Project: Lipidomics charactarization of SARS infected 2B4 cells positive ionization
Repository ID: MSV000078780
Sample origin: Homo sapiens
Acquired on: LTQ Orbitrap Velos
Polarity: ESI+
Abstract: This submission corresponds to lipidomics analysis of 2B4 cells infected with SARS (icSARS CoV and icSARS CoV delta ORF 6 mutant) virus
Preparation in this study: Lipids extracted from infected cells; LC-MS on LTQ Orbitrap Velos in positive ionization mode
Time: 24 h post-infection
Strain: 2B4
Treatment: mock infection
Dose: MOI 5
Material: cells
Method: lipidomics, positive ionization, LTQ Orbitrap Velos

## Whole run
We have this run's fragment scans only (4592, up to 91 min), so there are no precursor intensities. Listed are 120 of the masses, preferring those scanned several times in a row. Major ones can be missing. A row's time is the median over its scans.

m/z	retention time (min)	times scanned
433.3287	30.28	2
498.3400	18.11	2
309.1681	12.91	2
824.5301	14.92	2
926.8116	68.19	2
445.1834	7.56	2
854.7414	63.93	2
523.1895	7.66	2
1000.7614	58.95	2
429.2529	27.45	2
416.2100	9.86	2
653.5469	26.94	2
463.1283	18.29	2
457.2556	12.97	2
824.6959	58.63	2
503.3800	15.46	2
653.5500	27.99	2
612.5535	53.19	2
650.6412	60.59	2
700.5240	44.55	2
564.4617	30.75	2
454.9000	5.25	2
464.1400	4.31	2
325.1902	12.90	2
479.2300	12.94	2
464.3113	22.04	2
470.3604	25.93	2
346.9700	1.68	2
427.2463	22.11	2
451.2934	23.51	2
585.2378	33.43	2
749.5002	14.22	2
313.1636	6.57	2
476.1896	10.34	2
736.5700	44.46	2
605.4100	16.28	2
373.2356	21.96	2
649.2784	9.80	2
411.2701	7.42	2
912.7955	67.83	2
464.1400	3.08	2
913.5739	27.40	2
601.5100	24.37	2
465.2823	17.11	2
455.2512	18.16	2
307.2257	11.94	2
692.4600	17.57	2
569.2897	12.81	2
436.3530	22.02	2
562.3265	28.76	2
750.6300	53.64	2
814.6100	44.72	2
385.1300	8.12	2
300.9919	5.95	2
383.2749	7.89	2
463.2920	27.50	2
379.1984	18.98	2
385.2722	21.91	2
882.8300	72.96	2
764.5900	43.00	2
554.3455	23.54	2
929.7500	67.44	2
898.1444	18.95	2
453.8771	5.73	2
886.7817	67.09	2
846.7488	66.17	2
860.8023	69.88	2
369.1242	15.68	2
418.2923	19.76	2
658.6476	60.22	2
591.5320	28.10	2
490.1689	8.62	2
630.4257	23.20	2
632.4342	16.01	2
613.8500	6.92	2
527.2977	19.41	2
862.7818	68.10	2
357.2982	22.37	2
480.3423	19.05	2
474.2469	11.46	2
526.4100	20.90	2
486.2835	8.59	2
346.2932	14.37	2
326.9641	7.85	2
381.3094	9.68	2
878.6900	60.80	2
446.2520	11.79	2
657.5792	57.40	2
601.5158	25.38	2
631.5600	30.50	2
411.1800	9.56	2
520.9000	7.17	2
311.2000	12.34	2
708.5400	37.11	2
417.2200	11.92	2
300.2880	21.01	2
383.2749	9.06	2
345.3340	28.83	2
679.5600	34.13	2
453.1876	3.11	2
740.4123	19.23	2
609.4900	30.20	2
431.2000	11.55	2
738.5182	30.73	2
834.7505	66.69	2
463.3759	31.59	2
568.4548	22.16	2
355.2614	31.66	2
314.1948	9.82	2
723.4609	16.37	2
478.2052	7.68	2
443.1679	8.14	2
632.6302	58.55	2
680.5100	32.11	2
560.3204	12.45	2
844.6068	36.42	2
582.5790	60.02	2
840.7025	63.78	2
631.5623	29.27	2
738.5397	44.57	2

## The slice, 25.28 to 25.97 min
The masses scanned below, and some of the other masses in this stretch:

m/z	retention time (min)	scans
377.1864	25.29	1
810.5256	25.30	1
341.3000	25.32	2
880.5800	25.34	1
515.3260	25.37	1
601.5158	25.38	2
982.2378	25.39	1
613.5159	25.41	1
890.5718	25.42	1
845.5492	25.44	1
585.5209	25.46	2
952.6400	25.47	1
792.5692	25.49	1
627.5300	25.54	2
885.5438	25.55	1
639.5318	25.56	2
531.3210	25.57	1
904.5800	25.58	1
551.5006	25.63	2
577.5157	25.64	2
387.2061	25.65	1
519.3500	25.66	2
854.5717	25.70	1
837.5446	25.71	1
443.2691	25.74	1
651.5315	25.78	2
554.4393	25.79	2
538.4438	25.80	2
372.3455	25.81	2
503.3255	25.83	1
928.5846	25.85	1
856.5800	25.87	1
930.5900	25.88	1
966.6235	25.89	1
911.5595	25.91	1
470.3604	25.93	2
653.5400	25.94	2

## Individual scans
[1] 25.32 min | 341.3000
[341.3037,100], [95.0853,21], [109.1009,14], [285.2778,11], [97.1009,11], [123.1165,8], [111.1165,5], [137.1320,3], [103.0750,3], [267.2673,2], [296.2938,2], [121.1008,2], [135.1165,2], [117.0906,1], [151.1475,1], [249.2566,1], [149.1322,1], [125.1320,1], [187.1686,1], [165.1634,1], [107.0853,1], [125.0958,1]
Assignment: By mass alone: 137.1320 C10H17+, 135.1165 C10H15+, 123.1165 C9H15+, 121.1008 C9H13+, 117.0906 C6H13O2+, 111.1165 C8H15+, 109.1009 C8H13+, 103.0750 C5H11O2+, 97.1009 C7H13+, 95.0853 C7H11+. Formula: undetermined. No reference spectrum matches.

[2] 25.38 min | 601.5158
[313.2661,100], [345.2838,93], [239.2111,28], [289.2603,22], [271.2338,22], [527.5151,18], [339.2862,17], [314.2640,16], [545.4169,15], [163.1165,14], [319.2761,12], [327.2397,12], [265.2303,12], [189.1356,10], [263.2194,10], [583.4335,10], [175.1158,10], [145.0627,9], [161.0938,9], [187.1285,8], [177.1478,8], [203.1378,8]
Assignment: Best ion formula, uncertain: C39H69O4+. A better scan would help confirm this. Much of the strong signal is not assigned to this ion.

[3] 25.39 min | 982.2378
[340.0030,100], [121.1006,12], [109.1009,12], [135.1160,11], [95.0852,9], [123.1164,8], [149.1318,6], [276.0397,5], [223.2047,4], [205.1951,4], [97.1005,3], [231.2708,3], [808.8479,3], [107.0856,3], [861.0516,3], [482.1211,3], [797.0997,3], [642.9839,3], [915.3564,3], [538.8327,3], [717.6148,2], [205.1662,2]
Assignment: By mass alone: 149.1318 C11H17+, 135.1160 C10H15+, 123.1164 C9H15+, 121.1006 C9H13+, 109.1009 C8H13+, 95.0852 C7H11+. Formula: undetermined. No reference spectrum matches.

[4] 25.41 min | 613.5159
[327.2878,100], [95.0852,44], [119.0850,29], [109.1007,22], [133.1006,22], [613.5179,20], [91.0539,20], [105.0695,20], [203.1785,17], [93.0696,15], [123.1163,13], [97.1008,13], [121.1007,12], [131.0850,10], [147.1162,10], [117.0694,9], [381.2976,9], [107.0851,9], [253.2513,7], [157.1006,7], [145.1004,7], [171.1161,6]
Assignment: Best ion formula, uncertain: C40H69O4+.
Peak formulas, by exact mass: 91.0539: C7H7+ | 93.0696: C7H9+ | 95.0852: C7H11+ | 97.1008: C7H13+ | 105.0695: C8H9+ | 107.0851: C8H11+ | 109.1007: C8H13+ | 117.0694: C9H9+ | 119.0850: C9H11+ | 121.1007: C9H13+ | 123.1163: C9H15+ | 131.0850: C10H11+ | 133.1006: C10H13+ | 145.1004: C11H13+ | 147.1162: C11H15+ | 157.1006: C12H13+ | 171.1161: C13H15+ | 203.1785: C15H23+ | 253.2513: C17H33O+ | 327.2878: C20H39O3+ | 381.2976: C23H41O4+ | 613.5179: precursor

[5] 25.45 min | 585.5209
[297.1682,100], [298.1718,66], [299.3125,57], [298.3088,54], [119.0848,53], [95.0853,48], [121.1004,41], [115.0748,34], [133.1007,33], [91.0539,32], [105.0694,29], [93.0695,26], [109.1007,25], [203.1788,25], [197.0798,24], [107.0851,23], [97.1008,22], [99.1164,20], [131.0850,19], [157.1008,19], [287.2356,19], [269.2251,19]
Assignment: By mass alone: 157.1008 C12H13+, 133.1007 C10H13+, 131.0850 C10H11+, 121.1004 C9H13+, 119.0848 C9H11+, 115.0748 C6H11O2+, 109.1007 C8H13+, 107.0851 C8H11+, 105.0694 C8H9+, 99.1164 C7H15+, 97.1008 C7H13+, 95.0853 C7H11+, 93.0695 C7H9+, 91.0539 C7H7+. Formula: undetermined. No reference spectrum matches.

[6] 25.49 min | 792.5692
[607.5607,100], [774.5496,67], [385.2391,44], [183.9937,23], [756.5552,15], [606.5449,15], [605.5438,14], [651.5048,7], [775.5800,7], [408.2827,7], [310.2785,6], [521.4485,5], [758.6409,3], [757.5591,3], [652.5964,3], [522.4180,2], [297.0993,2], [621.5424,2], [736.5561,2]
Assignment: Fragments are those of a phosphatidylserine. Mass fits PS 36:0, C42H82NO10P, as [M+H]+. Sum composition; the individual chains are not resolved.
Peak formulas, by exact mass: 385.2391: C27H31NO+• | 606.5449: C38H72NO4+

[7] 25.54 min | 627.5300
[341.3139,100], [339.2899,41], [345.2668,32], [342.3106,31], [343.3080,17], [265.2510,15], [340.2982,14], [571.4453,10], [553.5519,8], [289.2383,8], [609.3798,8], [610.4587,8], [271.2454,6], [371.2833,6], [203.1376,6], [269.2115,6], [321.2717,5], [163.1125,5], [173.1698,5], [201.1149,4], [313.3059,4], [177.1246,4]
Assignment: The ion is C41H71O4+. A better scan would help confirm this. Much of the strong signal is not assigned to this ion.

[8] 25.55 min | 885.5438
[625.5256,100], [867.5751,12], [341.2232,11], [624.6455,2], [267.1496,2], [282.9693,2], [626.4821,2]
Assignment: Best ion formula, uncertain: C47H82O13P+.

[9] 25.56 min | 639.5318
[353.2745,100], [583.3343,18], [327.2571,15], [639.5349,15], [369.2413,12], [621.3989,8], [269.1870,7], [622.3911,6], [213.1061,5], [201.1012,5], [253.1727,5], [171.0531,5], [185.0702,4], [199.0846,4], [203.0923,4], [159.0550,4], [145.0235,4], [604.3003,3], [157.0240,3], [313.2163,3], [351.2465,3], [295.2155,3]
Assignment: The ion is C42H71O4+. A better scan would help confirm this. Much of the strong signal is not assigned to this ion.

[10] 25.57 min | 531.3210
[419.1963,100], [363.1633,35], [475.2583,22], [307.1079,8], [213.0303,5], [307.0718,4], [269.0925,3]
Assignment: Best ion formula, uncertain: C31H48O5P+. Confidence 0.62.
Peak formulas, by exact mass: 213.0303: C9H10O4P+ | 307.0718: C15H16O5P+ | 307.1079: C16H20O4P+ | 419.1963: C23H32O5P+ | 475.2583: C27H40O5P+

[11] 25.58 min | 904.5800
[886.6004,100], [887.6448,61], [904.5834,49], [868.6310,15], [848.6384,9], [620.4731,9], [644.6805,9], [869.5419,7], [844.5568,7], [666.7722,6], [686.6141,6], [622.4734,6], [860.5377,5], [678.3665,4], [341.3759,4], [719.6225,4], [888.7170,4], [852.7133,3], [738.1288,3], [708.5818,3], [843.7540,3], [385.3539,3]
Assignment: Best ion formula, uncertain: C47H85NO13P+. The selected precursor is its M+2 isotope peak.

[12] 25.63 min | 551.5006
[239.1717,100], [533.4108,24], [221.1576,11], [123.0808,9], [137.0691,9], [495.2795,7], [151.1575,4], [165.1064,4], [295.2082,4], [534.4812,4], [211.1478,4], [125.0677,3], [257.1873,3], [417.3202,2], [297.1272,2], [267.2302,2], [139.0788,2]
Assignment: The ion is C35H67O4+. A better scan would help confirm this.

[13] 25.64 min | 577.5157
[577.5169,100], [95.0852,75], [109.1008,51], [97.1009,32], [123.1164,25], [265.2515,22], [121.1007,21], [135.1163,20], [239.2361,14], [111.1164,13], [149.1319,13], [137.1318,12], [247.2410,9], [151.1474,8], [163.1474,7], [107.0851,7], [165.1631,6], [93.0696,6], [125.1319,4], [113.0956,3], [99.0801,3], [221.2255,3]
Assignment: The ion is C37H69O4+. Confidence 1.00. Likely class: Glycerolipids.
Peak formulas, by exact mass: 93.0696: C7H9+ | 95.0852: C7H11+ | 97.1009: C7H13+ | 107.0851: C8H11+ | 109.1008: C8H13+ | 111.1164: C8H15+ | 113.0956: C7H13O+ | 121.1007: C9H13+ | 123.1164: C9H15+ | 125.1319: C9H17+ | 135.1163: C10H15+ | 137.1318: C10H17+ | 149.1319: C11H17+ | 151.1474: C11H19+ | 163.1474: C12H19+ | 165.1631: C12H21+ | 239.2361: C16H31O+ | 247.2410: C18H31+ | 265.2515: C18H33O+ | 577.5169: precursor

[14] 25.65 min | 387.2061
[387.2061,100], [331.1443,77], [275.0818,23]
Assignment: Likely formula C24H31ClO2 ([M+H]+, ion C24H32ClO2+). A better scan would help confirm this. Confidence 0.70.
Chance of each structure for C24H31ClO2 [M+H]+: 0.31 CC(C)(C)C1=CC(=C2C=C(C(C)(C)C)C(=O)C(C(C)(C)C)=C2)C=C(Cl)C1=O | 0.69 not listed
Peak formulas, by exact mass: 275.0818: C16H16ClO2+ | 331.1443: C20H24ClO2+ | 387.2061: precursor

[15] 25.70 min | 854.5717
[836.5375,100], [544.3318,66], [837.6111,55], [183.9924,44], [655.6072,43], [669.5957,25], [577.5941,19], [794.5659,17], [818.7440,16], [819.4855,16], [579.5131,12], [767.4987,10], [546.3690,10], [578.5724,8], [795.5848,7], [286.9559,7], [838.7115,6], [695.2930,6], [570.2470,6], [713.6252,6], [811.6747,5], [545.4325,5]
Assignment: Best ion formula, uncertain: C43H85NO13P+. A better scan would help confirm this.

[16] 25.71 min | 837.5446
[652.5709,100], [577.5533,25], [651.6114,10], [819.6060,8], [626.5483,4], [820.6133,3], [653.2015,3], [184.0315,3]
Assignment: Best ion formula, uncertain: C43H82O13P+. Another ion of the same compound would help confirm this.

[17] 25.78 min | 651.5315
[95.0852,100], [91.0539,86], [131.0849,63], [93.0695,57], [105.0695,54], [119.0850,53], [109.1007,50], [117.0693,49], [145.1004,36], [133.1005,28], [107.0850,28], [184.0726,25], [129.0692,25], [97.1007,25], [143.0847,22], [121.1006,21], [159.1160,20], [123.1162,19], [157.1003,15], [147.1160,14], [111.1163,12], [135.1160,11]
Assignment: Likely formula C43H72O5 ([M+H-H2O]+, ion C43H71O4+). Confidence 0.95. Likely class: Glycerolipids.
Peak formulas, by exact mass: 91.0539: C7H7+ | 93.0695: C7H9+ | 95.0852: C7H11+ | 97.1007: C7H13+ | 105.0695: C8H9+ | 107.0850: C8H11+ | 109.1007: C8H13+ | 111.1163: C8H15+ | 117.0693: C9H9+ | 119.0850: C9H11+ | 121.1006: C9H13+ | 123.1162: C9H15+ | 129.0692: C10H9+ | 131.0849: C10H11+ | 133.1005: C10H13+ | 135.1160: C10H15+ | 143.0847: C11H11+ | 145.1004: C11H13+ | 147.1160: C11H15+ | 157.1003: C12H13+ | 159.1160: C12H15+

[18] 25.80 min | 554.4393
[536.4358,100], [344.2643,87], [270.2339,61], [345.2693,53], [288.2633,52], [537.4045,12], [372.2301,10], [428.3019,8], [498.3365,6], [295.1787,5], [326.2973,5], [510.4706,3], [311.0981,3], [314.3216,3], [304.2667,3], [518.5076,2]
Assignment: Best ion formula, uncertain: C32H60NO6+. A better scan would help confirm this.

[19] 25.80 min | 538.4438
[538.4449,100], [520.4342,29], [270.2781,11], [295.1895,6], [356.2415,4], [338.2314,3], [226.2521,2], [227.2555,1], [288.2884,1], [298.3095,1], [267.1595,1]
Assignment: Best ion formula, uncertain: C32H60NO5+. Confidence 0.88.
Peak formulas, by exact mass: 226.2521: C15H32N+ | 270.2781: C17H36NO+ | 295.1895: C17H27O4+ | 338.2314: C19H32NO4+ | 356.2415: C19H34NO5+ | 520.4342: C32H58NO4+ | 538.4449: precursor

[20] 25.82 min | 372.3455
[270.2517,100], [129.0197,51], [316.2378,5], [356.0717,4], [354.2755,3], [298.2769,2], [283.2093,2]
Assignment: Best ion formula, uncertain: C22H46NO3+. A better scan would help confirm this. Much of the strong signal is not assigned to this ion.

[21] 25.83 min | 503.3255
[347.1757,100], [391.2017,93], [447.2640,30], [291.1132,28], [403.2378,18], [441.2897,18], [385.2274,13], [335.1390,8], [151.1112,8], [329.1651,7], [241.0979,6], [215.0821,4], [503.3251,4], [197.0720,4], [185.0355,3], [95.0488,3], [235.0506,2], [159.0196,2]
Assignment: Likely formula C30H47O4P ([M+H]+, ion C30H48O4P+). Confidence 0.96. Likely class: Benzene and substituted derivatives.
Chance of each structure for C30H47O4P [M+H]+: 0.42 bis(2,4-ditert-butylphenyl) 2-hydroxyethyl phosphite, CC(C)(C)c1ccc(OP(OCCO)Oc2ccc(C(C)(C)C)cc2C(C)(C)C)c(C(C)(C)C)c1 | 0.58 not listed
Peak formulas, by exact mass: 151.1112: C10H15O+ | 215.0821: C10H16O3P+ | 241.0979: C12H18O3P+ | 291.1132: C16H20O3P+ | 335.1390: C18H24O4P+ | 347.1757: C20H28O3P+ | 391.2017: C22H32O4P+ | 403.2378: C24H36O3P+ | 447.2640: C26H40O4P+ | 503.3251: precursor

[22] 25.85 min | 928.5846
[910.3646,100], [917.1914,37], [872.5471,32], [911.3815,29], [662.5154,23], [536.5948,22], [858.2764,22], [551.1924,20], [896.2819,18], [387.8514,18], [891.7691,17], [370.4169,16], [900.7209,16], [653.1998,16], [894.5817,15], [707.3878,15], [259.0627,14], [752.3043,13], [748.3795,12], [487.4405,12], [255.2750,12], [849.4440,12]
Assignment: Best ion formula, uncertain: C49H87NO13P+. A better scan would help confirm this. Much of the strong signal is not assigned to this ion.

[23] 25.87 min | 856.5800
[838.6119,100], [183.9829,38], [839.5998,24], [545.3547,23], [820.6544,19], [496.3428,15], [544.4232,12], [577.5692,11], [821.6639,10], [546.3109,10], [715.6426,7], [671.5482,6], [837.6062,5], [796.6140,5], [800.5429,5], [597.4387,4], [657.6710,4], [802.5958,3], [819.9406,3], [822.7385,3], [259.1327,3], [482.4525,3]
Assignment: Best ion formula, uncertain: C43H85NO13P+. The selected precursor is its M+2 isotope peak.

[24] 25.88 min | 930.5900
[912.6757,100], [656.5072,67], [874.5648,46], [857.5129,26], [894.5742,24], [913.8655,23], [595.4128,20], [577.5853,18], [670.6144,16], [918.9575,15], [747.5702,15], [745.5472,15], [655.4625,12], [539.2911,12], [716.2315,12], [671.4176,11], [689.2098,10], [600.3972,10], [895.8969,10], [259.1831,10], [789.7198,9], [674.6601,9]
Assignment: Best ion formula, uncertain: C49H87NO13P+. The selected precursor is its M+2 isotope peak.

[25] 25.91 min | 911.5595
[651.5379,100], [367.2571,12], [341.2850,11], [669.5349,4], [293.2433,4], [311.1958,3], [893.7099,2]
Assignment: Probably PI 40:6, C49H83O13P, as [M+H]+. Confidence 0.83.
Peak formulas, by exact mass: 651.5379: C36H75O9+

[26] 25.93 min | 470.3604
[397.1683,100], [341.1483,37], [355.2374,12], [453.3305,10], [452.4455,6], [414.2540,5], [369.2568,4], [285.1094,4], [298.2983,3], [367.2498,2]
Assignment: The ion is C30H48NO3+. A better scan would help confirm this. Much of the strong signal is not assigned to this ion.

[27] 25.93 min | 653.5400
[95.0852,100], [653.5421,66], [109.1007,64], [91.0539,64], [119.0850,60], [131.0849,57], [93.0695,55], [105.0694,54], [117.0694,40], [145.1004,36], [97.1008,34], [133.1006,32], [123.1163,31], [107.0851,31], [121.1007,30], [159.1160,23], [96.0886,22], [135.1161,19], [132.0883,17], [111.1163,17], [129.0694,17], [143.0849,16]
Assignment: By mass alone: 159.1160 C12H15+, 145.1004 C11H13+, 143.0849 C11H11+, 135.1161 C10H15+, 133.1006 C10H13+, 131.0849 C10H11+, 129.0694 C10H9+, 123.1163 C9H15+, 121.1007 C9H13+, 119.0850 C9H11+, 117.0694 C9H9+, 111.1163 C8H15+, 109.1007 C8H13+, 107.0851 C8H11+, 105.0694 C8H9+, 97.1008 C7H13+, 95.0852 C7H11+, 93.0695 C7H9+, 91.0539 C7H7+. Formula: undetermined. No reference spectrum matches.

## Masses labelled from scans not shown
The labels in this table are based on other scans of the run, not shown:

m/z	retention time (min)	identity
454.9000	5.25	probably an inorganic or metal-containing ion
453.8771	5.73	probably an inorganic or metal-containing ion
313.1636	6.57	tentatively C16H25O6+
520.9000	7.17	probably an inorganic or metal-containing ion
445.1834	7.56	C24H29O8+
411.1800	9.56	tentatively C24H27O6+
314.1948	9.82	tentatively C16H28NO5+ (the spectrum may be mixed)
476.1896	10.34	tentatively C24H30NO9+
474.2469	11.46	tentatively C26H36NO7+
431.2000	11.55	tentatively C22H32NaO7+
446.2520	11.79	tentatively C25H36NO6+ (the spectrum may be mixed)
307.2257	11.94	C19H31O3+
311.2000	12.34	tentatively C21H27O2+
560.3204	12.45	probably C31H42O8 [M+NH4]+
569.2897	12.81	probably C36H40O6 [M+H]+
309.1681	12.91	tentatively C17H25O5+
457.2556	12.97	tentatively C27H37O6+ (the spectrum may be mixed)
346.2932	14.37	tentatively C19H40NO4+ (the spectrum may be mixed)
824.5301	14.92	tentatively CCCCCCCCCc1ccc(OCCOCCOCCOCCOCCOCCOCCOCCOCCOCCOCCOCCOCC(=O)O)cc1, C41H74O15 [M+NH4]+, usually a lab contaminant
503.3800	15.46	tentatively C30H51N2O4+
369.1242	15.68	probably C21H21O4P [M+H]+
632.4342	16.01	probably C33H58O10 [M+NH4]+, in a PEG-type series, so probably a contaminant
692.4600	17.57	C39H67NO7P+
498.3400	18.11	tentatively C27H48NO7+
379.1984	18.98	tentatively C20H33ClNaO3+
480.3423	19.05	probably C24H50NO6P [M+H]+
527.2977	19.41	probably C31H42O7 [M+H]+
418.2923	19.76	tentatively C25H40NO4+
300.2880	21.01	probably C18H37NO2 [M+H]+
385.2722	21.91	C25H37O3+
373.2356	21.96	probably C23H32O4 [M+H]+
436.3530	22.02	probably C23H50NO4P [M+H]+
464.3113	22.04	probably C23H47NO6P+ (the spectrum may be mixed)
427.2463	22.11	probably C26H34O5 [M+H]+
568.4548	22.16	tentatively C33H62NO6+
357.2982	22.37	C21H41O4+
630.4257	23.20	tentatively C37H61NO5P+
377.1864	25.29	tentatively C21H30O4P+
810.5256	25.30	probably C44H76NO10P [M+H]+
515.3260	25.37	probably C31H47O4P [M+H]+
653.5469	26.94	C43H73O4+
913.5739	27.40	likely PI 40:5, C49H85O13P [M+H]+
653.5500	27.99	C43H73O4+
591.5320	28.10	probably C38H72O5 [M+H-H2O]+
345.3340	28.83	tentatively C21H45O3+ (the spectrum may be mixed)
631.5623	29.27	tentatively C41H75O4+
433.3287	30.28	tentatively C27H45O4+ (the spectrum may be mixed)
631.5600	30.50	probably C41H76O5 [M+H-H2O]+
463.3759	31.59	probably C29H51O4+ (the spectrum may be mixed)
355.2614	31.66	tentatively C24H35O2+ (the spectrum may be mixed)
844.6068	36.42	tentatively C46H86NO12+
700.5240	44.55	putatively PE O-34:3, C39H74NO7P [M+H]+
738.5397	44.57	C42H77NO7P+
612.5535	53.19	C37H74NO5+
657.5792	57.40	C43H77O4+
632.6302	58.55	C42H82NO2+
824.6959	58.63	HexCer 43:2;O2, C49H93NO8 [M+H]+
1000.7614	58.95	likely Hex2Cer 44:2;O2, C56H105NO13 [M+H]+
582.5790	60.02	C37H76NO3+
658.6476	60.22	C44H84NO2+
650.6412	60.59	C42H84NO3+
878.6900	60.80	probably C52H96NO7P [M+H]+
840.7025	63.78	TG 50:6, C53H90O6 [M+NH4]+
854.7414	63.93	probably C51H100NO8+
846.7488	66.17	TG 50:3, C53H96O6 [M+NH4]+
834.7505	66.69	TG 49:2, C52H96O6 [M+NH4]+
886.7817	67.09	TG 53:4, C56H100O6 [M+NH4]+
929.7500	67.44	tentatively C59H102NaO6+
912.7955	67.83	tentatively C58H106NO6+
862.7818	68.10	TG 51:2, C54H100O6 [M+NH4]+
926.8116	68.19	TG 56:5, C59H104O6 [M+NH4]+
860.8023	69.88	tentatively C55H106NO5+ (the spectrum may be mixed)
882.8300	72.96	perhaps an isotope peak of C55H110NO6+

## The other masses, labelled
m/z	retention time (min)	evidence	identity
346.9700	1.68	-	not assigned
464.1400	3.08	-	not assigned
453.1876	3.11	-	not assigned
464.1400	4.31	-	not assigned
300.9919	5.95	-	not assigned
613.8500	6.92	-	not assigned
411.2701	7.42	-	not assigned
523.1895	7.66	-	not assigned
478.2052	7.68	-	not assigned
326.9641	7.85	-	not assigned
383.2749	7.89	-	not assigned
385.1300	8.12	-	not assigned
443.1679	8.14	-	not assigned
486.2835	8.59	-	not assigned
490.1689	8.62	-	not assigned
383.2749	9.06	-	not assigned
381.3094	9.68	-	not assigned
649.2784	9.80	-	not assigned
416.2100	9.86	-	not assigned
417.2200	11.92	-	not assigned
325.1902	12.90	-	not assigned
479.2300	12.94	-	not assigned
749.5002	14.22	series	probably an ethoxylated polymer, in a series 44.026 Da apart in neutral mass
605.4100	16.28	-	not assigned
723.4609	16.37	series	probably an ethoxylated polymer, in a series 44.026 Da apart in neutral mass
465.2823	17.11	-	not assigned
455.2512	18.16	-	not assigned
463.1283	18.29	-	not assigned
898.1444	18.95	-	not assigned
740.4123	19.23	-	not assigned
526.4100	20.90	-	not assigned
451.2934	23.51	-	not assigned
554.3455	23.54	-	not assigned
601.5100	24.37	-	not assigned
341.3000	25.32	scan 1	not assigned
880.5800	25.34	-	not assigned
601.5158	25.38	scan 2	tentatively C39H69O4+ (the spectrum may be mixed)
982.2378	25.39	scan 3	not assigned
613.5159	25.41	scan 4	tentatively C40H69O4+
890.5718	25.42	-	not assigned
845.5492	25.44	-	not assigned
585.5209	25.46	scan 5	not assigned
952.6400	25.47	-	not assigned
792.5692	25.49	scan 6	PS 36:0, C42H82NO10P [M+H]+
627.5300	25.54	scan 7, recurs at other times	probably C41H71O4+ (the spectrum may be mixed) (perhaps background, or a peak's tail)
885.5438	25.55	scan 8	tentatively C47H82O13P+
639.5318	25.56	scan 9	probably C42H71O4+ (the spectrum may be mixed)
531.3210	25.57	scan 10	tentatively C31H48O5P+
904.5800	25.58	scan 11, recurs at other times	perhaps an isotope peak of C47H85NO13P+ (perhaps background, or a peak's tail)
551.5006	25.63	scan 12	probably C35H67O4+
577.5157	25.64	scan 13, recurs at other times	C37H69O4+ (perhaps background, or a peak's tail)
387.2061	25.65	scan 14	probably C24H31ClO2 [M+H]+
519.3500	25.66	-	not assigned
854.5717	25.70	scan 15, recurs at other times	tentatively C43H85NO13P+ (perhaps background, or a peak's tail)
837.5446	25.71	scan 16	tentatively C43H82O13P+
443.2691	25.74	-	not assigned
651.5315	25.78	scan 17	probably C43H72O5 [M+H-H2O]+
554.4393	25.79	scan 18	tentatively C32H60NO6+
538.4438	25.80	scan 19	tentatively C32H60NO5+
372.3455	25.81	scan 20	tentatively C22H46NO3+ (the spectrum may be mixed)
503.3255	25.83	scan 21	probably C30H47O4P [M+H]+
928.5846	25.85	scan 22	tentatively C49H87NO13P+ (the spectrum may be mixed)
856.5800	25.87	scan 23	perhaps an isotope peak of C43H85NO13P+
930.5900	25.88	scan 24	perhaps an isotope peak of C49H87NO13P+
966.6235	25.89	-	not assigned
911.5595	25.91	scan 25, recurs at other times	likely PI 40:6, C49H83O13P [M+H]+ (perhaps background, or a peak's tail)
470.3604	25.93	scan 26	probably C30H48NO3+ (the spectrum may be mixed)
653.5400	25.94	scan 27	not assigned
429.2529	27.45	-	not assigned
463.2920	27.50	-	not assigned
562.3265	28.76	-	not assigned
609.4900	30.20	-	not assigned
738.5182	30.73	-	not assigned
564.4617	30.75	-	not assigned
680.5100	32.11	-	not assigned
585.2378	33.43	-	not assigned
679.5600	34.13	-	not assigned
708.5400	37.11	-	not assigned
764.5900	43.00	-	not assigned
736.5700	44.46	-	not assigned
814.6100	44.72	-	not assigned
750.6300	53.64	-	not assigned